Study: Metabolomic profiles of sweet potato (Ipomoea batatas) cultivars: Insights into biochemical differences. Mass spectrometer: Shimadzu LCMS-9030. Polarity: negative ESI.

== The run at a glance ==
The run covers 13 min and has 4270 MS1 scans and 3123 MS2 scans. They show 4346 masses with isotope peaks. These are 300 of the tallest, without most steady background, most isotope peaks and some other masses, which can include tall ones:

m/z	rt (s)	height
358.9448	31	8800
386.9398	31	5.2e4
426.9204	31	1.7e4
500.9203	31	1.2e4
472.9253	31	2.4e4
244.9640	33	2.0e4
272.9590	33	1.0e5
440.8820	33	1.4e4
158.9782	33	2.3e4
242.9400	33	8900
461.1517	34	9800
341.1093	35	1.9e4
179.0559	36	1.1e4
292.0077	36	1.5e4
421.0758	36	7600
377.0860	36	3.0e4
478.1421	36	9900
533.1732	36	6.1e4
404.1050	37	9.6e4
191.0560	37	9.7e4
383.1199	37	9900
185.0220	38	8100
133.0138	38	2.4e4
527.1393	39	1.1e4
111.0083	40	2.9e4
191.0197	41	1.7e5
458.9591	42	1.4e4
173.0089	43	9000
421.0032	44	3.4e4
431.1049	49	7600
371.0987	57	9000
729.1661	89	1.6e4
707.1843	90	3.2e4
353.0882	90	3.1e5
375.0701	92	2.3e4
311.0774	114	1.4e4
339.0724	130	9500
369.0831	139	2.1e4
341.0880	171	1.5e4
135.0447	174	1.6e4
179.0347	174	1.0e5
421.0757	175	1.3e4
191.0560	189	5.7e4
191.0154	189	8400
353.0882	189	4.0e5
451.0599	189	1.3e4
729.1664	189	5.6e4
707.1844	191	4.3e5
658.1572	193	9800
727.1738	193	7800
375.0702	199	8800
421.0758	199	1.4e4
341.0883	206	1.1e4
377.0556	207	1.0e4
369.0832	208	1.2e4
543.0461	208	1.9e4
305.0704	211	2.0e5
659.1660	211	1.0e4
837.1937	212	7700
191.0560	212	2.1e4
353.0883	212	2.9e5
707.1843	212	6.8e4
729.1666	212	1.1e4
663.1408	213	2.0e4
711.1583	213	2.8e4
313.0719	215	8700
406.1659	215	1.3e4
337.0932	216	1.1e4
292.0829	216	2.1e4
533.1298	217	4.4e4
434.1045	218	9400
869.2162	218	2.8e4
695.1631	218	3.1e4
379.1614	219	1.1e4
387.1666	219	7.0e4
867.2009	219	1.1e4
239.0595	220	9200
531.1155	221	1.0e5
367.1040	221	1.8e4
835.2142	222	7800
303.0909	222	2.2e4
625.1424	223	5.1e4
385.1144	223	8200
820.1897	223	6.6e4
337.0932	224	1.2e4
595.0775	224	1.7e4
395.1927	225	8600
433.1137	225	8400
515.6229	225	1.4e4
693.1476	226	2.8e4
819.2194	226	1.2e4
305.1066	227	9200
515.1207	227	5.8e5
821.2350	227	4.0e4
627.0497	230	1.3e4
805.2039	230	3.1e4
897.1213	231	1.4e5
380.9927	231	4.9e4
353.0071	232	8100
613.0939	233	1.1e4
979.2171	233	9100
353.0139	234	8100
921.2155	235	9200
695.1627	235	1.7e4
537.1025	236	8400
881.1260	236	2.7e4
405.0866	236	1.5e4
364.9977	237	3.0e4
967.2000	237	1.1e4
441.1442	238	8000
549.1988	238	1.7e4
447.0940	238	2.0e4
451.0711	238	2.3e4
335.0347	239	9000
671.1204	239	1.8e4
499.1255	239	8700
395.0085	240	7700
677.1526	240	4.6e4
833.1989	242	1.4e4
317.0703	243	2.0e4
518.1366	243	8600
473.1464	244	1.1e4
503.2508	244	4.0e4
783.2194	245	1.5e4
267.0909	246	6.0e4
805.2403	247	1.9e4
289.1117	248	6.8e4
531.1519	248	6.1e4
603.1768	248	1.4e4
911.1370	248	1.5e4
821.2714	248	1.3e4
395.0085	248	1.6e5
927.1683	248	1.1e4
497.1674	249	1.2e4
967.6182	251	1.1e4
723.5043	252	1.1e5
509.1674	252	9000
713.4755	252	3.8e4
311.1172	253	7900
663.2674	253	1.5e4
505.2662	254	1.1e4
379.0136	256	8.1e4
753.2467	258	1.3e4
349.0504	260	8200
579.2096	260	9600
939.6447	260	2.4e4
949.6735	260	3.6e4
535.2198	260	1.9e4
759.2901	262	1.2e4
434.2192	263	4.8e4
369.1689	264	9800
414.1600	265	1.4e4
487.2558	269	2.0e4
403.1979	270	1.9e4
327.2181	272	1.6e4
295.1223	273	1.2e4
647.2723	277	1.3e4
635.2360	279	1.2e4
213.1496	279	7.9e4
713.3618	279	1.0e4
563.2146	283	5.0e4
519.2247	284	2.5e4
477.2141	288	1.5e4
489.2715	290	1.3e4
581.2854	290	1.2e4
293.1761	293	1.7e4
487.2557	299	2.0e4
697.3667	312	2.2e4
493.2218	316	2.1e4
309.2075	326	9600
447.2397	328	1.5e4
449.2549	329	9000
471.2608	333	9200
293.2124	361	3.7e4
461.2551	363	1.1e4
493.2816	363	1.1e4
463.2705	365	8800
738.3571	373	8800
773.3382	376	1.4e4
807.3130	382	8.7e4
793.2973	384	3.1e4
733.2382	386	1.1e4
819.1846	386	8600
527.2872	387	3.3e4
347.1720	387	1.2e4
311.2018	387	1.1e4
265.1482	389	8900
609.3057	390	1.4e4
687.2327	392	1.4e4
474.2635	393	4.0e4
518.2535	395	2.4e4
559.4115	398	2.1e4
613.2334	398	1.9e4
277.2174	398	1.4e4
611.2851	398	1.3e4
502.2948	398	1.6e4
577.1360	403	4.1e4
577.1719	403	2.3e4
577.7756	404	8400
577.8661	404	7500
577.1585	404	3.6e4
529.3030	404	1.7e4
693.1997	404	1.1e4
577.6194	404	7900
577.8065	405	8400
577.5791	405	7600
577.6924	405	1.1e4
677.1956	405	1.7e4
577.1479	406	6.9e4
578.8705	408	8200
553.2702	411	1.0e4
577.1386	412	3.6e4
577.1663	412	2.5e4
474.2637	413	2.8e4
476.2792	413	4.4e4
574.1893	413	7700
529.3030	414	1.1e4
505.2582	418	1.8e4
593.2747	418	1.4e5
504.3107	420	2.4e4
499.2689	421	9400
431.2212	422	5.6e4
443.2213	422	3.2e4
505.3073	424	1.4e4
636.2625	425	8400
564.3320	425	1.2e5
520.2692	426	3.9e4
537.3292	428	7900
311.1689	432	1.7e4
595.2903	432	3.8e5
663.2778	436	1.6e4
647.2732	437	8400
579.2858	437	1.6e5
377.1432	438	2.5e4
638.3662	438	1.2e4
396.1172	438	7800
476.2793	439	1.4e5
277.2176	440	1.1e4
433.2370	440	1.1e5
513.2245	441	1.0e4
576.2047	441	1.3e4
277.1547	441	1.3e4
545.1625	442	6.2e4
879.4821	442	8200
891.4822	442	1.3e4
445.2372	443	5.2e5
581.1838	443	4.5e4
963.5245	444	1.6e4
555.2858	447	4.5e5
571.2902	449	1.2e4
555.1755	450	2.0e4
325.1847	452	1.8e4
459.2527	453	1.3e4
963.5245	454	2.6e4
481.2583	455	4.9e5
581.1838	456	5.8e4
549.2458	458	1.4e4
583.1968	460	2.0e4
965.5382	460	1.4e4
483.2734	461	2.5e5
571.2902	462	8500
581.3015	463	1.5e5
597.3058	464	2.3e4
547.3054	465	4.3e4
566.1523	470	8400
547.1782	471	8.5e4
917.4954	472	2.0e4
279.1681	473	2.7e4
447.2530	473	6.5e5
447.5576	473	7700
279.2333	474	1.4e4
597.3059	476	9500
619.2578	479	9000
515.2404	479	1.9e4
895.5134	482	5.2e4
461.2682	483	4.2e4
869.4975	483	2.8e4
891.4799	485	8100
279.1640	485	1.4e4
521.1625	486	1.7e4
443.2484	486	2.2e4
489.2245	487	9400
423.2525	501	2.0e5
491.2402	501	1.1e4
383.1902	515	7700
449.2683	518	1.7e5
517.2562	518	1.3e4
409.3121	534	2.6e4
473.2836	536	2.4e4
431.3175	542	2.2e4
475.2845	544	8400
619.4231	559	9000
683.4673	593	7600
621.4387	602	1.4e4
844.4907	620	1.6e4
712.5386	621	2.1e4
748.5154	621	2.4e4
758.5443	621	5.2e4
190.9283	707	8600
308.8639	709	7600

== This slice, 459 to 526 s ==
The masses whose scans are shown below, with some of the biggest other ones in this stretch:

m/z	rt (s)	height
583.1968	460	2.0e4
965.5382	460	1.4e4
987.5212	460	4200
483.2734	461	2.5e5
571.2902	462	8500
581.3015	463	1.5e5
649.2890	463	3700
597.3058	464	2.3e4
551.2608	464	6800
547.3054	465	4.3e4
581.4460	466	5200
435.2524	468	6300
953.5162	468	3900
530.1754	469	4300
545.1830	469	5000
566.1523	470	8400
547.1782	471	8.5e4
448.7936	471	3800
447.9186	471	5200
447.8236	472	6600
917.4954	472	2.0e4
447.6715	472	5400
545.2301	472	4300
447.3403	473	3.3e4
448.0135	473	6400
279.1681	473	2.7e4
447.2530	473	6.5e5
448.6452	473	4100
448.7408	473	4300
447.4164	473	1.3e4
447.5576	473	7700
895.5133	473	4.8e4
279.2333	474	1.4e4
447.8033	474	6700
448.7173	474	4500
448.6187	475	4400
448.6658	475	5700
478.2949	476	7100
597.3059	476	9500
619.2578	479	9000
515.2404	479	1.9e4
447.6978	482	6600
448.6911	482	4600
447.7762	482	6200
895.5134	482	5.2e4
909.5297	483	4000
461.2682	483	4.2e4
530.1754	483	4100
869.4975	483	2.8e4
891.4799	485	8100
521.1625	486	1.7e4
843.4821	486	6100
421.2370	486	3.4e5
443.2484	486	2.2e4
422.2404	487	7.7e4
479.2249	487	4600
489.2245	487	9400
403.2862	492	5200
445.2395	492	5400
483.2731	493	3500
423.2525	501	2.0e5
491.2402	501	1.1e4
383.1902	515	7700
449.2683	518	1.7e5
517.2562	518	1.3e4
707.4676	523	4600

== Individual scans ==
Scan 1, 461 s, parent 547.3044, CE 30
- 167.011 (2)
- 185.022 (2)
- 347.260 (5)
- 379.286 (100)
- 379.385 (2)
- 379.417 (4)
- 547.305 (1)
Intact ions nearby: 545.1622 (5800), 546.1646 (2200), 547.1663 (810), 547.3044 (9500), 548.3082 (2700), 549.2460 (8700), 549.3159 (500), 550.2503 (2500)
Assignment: Ranked ion formulas (unconfirmed): C27H48O9P- 0.81. The first would be C27H49O9P as [M-H]-. If C27H48O9P-: assigned product ions: 379.286 C23H39O4-, 347.260 C22H35O3-.

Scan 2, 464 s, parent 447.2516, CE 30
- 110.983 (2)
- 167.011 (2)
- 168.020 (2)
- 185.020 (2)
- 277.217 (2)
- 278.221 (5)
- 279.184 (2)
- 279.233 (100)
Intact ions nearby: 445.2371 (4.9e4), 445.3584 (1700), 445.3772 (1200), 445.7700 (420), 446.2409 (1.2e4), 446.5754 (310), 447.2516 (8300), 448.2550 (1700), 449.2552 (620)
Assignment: Tentatively CCCCCC=CCC=CCCCCCCCC(=O)OCC(O)COP(=O)(O)OC or a related isomer (C22H41O7P, [M-H]-). Estimated probability 0.56. Likely class: Glycerophospholipids.
Peaks:
  279.233: C18H31O2- loss of C4H9O5P

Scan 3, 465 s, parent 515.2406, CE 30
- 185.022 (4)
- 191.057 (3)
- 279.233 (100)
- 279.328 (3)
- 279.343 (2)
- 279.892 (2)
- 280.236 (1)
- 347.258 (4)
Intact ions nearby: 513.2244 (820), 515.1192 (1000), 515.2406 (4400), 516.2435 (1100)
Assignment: Likely formula C22H41O7P ([M-H+HCOONa]-, ion C23H41NaO9P-). Estimated probability 0.81. Likely class: Glycerophospholipids. This ion alone may not settle the call.
Peaks:
  279.233: C18H31O2-

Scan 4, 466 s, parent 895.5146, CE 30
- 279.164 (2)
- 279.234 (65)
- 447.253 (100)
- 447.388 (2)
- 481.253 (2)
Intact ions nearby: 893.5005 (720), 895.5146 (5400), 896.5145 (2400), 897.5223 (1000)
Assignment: Comes out with scan 2, and together they fit one molecule, C22H41O7P, as [M-H]- there and [2M-H]- here. So this ion is probably C44H81O14P2-.
Peaks:
  279.234: C18H31O2-

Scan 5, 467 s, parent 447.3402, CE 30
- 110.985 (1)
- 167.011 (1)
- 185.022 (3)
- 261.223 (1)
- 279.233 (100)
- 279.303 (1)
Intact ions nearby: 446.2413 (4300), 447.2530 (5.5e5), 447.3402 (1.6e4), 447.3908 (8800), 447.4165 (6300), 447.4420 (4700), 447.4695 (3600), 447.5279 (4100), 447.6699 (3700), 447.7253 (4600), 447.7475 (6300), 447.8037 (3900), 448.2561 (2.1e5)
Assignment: Ranked ion formulas (unconfirmed): C28H48O2P- 0.45. The spectrum may be mixed.

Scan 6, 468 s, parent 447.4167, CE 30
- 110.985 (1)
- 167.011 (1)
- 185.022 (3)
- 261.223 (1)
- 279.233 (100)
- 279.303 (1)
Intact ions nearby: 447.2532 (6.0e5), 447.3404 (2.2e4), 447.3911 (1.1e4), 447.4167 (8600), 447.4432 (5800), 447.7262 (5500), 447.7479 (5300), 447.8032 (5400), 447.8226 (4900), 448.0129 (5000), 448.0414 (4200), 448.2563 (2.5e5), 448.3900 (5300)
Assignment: Reads as multiply charged ion. This ion alone may not settle the call. Estimated probability 0.90. The spectrum may be mixed.

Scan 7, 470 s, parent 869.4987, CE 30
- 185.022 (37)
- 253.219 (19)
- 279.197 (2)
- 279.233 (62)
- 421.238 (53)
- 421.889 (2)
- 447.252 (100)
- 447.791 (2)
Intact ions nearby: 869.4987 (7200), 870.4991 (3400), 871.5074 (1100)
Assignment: Best ion formula, uncertain: C43H79ClO13P-. This ion alone may not settle the call. Estimated probability 0.64.
Peaks:
  279.233: C18H31O2-
  421.238: C27H33O4-

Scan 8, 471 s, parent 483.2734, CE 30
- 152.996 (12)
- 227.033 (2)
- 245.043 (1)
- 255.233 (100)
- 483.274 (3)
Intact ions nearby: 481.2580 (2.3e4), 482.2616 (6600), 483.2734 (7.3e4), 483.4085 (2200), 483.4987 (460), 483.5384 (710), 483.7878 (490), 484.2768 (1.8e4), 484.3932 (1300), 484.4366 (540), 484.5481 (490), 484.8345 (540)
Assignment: Tentatively the lipid LPG 16:0 (C22H45O9P, [M-H]-). Estimated probability 0.65.
Peaks:
  152.996: C3H6O5P-
  255.233: C16H31O2-
  483.274: C22H44O9P- precursor

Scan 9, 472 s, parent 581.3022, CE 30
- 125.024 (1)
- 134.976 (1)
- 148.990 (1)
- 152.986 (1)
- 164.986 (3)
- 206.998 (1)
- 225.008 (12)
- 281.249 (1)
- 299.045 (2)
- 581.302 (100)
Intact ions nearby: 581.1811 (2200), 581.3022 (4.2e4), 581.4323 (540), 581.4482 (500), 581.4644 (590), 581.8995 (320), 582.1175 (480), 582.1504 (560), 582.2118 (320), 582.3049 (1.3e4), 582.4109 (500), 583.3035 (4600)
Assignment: Tentatively the lipid SQMG 18:1 (C27H50O11S, [M-H]-). Estimated probability 0.59.
Peaks:
  125.024: C6H5O3-
  134.976: C3H3O4S-
  152.986: C3H5O5S-
  164.986: C4H5O5S-
  225.008: C6H9O7S-
  281.249: C18H33O2-
  299.045: C9H15O9S-
  581.302: C27H49O11S- precursor

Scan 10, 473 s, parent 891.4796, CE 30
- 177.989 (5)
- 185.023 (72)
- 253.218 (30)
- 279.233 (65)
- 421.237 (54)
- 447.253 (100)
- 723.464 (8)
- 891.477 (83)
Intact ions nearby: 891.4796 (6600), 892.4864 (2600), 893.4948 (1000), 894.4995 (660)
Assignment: Likely formula C22H39O7P ([2M-H]-, ion C44H77O14P2-). Estimated probability 0.83. Likely class: Glycerophospholipids. This ion alone may not settle the call.
Peaks:
  253.218: C16H29O2-
  279.233: C18H31O2-
  891.477: C44H77O14P2- precursor

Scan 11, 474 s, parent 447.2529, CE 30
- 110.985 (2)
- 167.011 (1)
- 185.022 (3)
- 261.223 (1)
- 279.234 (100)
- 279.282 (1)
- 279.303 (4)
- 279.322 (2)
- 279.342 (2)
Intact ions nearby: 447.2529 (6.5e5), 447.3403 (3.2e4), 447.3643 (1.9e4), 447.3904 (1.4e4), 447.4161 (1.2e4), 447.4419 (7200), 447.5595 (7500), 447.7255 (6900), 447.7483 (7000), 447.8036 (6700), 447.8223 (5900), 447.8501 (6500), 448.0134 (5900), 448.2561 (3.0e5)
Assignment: Tentatively CCCCCC=CCC=CCCCCCCCC(=O)OCC(O)COP(=O)(O)OC or a related isomer (C22H41O7P, [M-H]-). Estimated probability 0.56. Likely class: Glycerophospholipids.
Peaks:
  279.234: C18H31O2- loss of C4H9O5P

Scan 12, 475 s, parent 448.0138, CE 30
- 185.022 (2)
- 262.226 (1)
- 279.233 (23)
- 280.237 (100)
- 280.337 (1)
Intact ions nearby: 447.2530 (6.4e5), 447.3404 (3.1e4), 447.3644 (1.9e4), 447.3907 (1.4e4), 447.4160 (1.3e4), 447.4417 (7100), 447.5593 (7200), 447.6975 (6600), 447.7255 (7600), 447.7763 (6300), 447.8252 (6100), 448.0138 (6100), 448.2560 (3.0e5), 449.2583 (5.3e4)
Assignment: Reads as multiply charged ion. This ion alone may not settle the call. Estimated probability 0.90. The spectrum may be mixed.

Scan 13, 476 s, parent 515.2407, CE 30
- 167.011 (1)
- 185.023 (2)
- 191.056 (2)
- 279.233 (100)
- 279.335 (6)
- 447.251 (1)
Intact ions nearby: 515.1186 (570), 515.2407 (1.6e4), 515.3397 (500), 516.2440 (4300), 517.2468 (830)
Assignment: Likely formula C22H41O7P ([M-H+HCOONa]-, ion C23H41NaO9P-). This ion alone may not settle the call. Estimated probability 0.75.
Peaks:
  279.233: C18H31O2-

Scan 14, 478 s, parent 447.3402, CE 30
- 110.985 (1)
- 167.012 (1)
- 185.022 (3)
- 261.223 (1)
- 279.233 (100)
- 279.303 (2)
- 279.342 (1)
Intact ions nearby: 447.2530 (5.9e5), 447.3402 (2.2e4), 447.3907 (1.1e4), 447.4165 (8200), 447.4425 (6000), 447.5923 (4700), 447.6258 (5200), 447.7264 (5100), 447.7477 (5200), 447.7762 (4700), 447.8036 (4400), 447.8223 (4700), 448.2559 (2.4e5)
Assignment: Ranked ion formulas (unconfirmed): C28H48O2P- 0.20. The spectrum may be mixed.

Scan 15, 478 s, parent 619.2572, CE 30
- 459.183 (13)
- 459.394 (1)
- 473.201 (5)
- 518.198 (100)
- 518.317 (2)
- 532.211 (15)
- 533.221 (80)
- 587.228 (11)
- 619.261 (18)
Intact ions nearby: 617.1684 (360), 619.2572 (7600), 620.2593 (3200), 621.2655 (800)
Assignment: Ranked ion formulas (unconfirmed): C36H35N4O6- 0.15. Losses from the precursor: CH4O to 587.228.

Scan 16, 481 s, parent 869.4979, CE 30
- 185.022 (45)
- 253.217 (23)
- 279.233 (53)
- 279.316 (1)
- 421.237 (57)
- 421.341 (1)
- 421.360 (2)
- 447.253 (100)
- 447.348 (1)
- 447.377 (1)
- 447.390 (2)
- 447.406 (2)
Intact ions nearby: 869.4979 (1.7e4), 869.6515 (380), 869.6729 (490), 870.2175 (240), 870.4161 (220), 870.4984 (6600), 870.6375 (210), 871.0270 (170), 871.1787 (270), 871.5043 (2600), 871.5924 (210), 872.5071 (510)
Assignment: Best ion formula, uncertain: C43H79ClO13P-. This ion alone may not settle the call. Estimated probability 0.71.
Peaks:
  253.217: C16H29O2-
  279.233: C18H31O2-

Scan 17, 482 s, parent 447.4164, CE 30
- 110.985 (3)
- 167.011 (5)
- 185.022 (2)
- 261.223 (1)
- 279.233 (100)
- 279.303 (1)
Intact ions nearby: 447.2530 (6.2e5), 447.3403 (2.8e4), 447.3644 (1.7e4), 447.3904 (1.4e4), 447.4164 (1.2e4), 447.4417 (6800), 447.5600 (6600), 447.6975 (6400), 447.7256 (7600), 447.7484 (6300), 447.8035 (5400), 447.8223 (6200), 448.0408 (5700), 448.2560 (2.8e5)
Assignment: Reads as multiply charged ion. This ion alone may not settle the call. Estimated probability 0.90. The spectrum may be mixed.

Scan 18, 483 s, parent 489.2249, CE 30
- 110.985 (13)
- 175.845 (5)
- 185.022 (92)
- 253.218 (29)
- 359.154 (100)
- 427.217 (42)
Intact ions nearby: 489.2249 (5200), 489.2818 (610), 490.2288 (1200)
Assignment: Best ion formula, uncertain: C21H39NaO9P-. This ion alone may not settle the call.

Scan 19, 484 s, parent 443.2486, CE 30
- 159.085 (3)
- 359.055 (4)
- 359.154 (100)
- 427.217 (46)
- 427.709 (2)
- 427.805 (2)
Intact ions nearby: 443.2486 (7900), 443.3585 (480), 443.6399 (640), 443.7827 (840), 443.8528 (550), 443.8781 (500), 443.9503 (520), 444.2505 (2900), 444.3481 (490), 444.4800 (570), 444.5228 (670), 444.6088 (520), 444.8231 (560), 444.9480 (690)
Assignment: Ranked ion formulas (unconfirmed): C23H39O6S- 0.71; C19H39O11- 0.13. The first would be C23H40O6S as [M-H]-. If C23H39O6S-: peaks explained: 427.217 C22H35O6S-, 359.154 C17H27O6S-.

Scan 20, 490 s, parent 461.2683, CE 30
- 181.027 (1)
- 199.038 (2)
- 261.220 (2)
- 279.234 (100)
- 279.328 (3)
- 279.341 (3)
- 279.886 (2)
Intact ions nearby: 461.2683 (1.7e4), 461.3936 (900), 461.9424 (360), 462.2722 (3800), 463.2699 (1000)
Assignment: Likely formula C23H43O7P ([M-H]-, ion C23H42O7P-). Estimated probability 0.98. Likely class: Glycerophospholipids.
Peaks:
  279.234: C18H31O2- loss of C5H11O5P
Structure candidates for C23H43O7P [M-H]-, most likely first:
  CCCCCC=CCC=CCCCCCCCC(=O)OCC(O)COP(=O)(O)OCC (50%)
  CCCCCC=CCC=CCCCCCCCC(=O)OC(CO)COP(=O)(O)OCC (in silico) (4%)
  something else (46%)

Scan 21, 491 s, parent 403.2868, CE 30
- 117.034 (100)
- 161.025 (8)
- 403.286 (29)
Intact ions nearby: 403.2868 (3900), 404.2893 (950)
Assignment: Likely formula C25H40O4 ([M-H]-, ion C25H39O4-). Estimated probability 0.98. Likely class: Benzene and substituted derivatives.
Peaks:
  117.034: C8H5O-
  161.025: C9H5O3-
  403.286: C25H39O4- precursor
Structure candidates for C25H40O4 [M-H]-, most likely first:
  bis(2-ethylhexyl) 2-phenylpropanedioate, CCCCC(CC)COC(=O)C(C(=O)OCC(CC)CCCC)c1ccccc1 (16%)
  hexadecyl 3-(3,4-dihydroxyphenyl)prop-2-enoate, CCCCCCCCCCCCCCCCOC(=O)C=Cc1ccc(O)c(O)c1 (11%)
  bis(2-ethylhexyl) cyclohepta-1,3,6-triene-1,2-dicarboxylate, CCCCC(CC)COC(=O)C1=C(C(=O)OCC(CC)CCCC)C=CCC=C1 (4%)
  something else (69%)

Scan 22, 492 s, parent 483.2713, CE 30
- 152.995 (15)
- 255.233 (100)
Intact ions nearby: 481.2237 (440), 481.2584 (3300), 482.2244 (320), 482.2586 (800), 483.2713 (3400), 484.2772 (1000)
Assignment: Tentatively the lipid LPG 16:0 (C22H45O9P, [M-H]-). Estimated probability 0.65.
Peaks:
  152.995: C3H6O5P-
  255.233: C16H31O2-

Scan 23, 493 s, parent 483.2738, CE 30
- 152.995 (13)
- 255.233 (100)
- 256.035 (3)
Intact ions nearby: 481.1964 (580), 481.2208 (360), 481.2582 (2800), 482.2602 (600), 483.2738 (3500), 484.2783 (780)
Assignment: Probably LPG 16:0, C22H45O9P, as [M-H]-. Estimated probability 0.81.
Peaks:
  152.995: C3H6O5P-
  255.233: C16H31O2-

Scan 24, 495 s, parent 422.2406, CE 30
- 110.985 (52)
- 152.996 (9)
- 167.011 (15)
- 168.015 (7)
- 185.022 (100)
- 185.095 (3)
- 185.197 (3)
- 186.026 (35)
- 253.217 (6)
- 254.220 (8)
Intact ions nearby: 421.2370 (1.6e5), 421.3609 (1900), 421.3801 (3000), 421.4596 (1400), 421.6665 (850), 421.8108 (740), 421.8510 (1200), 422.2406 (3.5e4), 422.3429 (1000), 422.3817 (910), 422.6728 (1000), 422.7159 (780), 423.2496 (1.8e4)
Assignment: Likely formula C20H39O7P ([M-H]-, ion C20H38O7P-). The selected precursor is its M+1 isotope peak. Estimated probability 0.85.

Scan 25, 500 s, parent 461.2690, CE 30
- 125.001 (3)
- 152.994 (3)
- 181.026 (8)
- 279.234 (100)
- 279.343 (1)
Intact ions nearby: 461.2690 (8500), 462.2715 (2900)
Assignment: Likely formula C23H43O7P ([M-H]-, ion C23H42O7P-). Estimated probability 0.99. Likely class: Glycerophospholipids.
Peaks:
  181.026: C5H10O5P-
  279.234: C18H31O2- loss of C5H11O5P
Structure candidates for C23H43O7P [M-H]-, most likely first:
  CCCCCC=CCC=CCCCCCCCC(=O)OCC(O)COP(=O)(O)OCC (50%)
  CCCCCC=CCC=CCCCCCCCC(=O)OC(CO)COP(=O)(O)OCC (in silico) (4%)
  something else (46%)

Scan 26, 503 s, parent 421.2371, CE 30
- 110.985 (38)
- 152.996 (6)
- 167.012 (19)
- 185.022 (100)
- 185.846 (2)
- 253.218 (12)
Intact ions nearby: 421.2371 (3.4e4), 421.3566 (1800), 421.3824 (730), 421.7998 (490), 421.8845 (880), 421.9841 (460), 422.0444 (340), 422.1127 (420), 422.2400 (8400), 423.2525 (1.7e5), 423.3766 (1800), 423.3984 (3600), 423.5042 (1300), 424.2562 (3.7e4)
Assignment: Likely formula C20H39O7P ([M-H]-, ion C20H38O7P-). Estimated probability 0.92. Likely class: Glycerophospholipids.
Peaks:
  110.985: CH4O4P-
  152.996: C3H6O5P-
  167.012: C4H8O5P-
  185.022: C4H10O6P-
  253.218: C16H29O2- loss of C4H9O5P
Structure candidates for C20H39O7P [M-H]-, most likely first:
  CCCCCCC=CCCCCCCCC(=O)OCC(O)COP(=O)(O)OC (in silico) (17%)
  something else (83%)

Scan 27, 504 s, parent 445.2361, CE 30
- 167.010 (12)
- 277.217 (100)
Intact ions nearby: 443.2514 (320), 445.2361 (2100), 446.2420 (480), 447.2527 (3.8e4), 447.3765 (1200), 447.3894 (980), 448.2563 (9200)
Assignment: Likely formula C22H39O7P ([M-H]-, ion C22H38O7P-). Estimated probability 0.96. Likely class: Glycerophospholipids.
Peaks:
  277.217: C18H29O2- loss of C4H9O5P
Structure candidates for C22H39O7P [M-H]-, most likely first:
  CCC=CCC=CCC=CCCCCCCCC(=O)OCC(O)COP(=O)(O)OC (in silico) (13%)
  CCC=CCC=CCC=CCCCCCCCC(=O)OC(CO)COP(=O)(O)OC (in silico) (4%)
  something else (83%)

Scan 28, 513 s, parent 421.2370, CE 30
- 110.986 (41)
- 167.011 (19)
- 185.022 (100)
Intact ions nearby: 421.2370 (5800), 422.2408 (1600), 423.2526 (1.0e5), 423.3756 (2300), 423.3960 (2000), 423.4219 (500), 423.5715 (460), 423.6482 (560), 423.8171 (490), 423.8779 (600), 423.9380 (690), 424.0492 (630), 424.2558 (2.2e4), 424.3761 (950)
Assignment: Likely formula C20H39O7P ([M-H]-, ion C20H38O7P-). Estimated probability 0.82. Likely class: Glycerophospholipids.
Peaks:
  110.986: CH4O4P-
  167.011: C4H8O5P-
  185.022: C4H10O6P-
Structure candidates for C20H39O7P [M-H]-, most likely first:
  CCCCCCC=CCCCCCCCC(=O)OCC(O)COP(=O)(O)OC (in silico) (16%)
  something else (84%)

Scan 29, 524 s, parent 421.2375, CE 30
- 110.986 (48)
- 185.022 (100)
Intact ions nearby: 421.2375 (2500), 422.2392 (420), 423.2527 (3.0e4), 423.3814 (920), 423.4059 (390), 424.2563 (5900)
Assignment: Likely formula C20H39O7P ([M-H]-, ion C20H38O7P-). Estimated probability 0.83. Likely class: Glycerophospholipids.
Peaks:
  110.986: CH4O4P-
  185.022: C4H10O6P-
Structure candidates for C20H39O7P [M-H]-, most likely first:
  CCCCCCC=CCCCCCCCC(=O)OCC(O)COP(=O)(O)OC (in silico) (14%)
  something else (86%)

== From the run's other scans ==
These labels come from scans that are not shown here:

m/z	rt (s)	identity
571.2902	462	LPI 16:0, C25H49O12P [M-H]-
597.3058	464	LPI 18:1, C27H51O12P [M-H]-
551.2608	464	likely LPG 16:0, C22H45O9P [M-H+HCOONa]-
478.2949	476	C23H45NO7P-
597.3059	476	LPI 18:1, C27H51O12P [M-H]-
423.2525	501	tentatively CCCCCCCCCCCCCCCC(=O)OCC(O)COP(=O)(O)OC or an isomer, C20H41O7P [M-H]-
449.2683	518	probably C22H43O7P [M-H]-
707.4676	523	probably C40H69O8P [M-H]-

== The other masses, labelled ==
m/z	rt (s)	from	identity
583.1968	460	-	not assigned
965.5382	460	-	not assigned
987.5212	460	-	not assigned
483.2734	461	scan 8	tentatively LPG 16:0, C22H45O9P [M-H]-
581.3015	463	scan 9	tentatively SQMG 18:1, C27H50O11S [M-H]-
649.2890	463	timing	probably [M-H+HCOONa]- of the molecule that gives 581.3015 (tentatively SQMG 18:1)
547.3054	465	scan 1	not assigned
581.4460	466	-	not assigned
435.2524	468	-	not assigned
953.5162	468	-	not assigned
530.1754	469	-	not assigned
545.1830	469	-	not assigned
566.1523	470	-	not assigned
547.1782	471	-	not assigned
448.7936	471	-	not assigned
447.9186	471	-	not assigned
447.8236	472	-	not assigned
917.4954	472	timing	probably [2M+Na-2H]- of the molecule that gives 447.2530 (tentatively CCCCCC=CCC=CCCCCCCCC(=O)OCC(O)COP(=O)(O)OC or an isomer)
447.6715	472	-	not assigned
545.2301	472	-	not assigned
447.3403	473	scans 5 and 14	not assigned
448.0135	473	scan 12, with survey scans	probably an isotope peak of 447.6715
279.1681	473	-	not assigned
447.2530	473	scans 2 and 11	tentatively CCCCCC=CCC=CCCCCCCCC(=O)OCC(O)COP(=O)(O)OC or an isomer, C22H41O7P [M-H]-
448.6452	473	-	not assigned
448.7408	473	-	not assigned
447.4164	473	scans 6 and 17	probably a multiply charged ion
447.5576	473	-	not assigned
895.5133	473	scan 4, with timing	probably [2M-H]- of the molecule that gives 447.2530 (tentatively CCCCCC=CCC=CCCCCCCCC(=O)OCC(O)COP(=O)(O)OC or an isomer)
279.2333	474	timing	probably an in-source fragment of the molecule that gives 447.2530 (tentatively CCCCCC=CCC=CCCCCCCCC(=O)OCC(O)COP(=O)(O)OC or an isomer)
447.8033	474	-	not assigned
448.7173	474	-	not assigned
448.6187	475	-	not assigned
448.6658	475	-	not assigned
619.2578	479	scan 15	not assigned
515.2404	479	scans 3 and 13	probably C22H41O7P [M-H+HCOONa]-
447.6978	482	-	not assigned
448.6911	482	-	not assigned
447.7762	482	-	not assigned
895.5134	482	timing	probably [2M-H]- of the molecule that gives 515.2404 (C22H41O7P)
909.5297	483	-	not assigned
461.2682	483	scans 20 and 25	probably C23H43O7P [M-H]-
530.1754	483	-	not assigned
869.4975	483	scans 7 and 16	tentatively C43H79ClO13P-
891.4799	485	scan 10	probably C22H39O7P [2M-H]-
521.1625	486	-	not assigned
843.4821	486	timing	probably [2M-H]- of the molecule that gives 421.2370 (C20H39O7P)
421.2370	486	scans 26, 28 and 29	probably C20H39O7P [M-H]-
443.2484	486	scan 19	not assigned
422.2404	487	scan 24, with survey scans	probably an isotope peak of 421.2370
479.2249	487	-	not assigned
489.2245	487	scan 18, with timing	probably [M-H+HCOONa]- of the molecule that gives 421.2370 (C20H39O7P)
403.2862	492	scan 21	probably C25H40O4 [M-H]-
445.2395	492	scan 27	probably C22H39O7P [M-H]-
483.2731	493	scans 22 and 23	likely LPG 16:0, C22H45O9P [M-H]-
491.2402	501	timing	probably [M-H+HCOONa]- of the molecule that gives 423.2525 (tentatively CCCCCCCCCCCCCCCC(=O)OCC(O)COP(=O)(O)OC or an isomer)
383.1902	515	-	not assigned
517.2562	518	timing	probably [M-H+HCOONa]- of the molecule that gives 449.2683 (C22H43O7P)

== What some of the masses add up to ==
- At 463 s, 2 masses probably come from one molecule, tentatively SQMG 18:1 (C27H50O11S): 581.3015 [M-H]- and 649.2890 [M-H+HCOONa]-.
- At 473 s, 4 masses probably come from one molecule, tentatively CCCCCC=CCC=CCCCCCCCC(=O)OCC(O)COP(=O)(O)OC or an isomer (C22H41O7P): 447.2530 [M-H]-, 895.5133 [2M-H]-, 917.4954 [2M+Na-2H]- and 279.2333 fragment.
- At 479 s, 2 masses probably come from one molecule, C22H41O7P: 515.2404 [M-H+HCOONa]- and 895.5134 [2M-H]-.
- At 486 s, 3 masses probably come from one molecule, C20H39O7P: 421.2370 [M-H]-, 489.2245 [M-H+HCOONa]- and 843.4821 [2M-H]-.
- At 501 s, 2 masses probably come from one molecule, tentatively CCCCCCCCCCCCCCCC(=O)OCC(O)COP(=O)(O)OC or an isomer (C20H41O7P): 423.2525 [M-H]- and 491.2402 [M-H+HCOONa]-.
- At 518 s, 2 masses probably come from one molecule, C22H43O7P: 449.2683 [M-H]- and 517.2562 [M-H+HCOONa]-.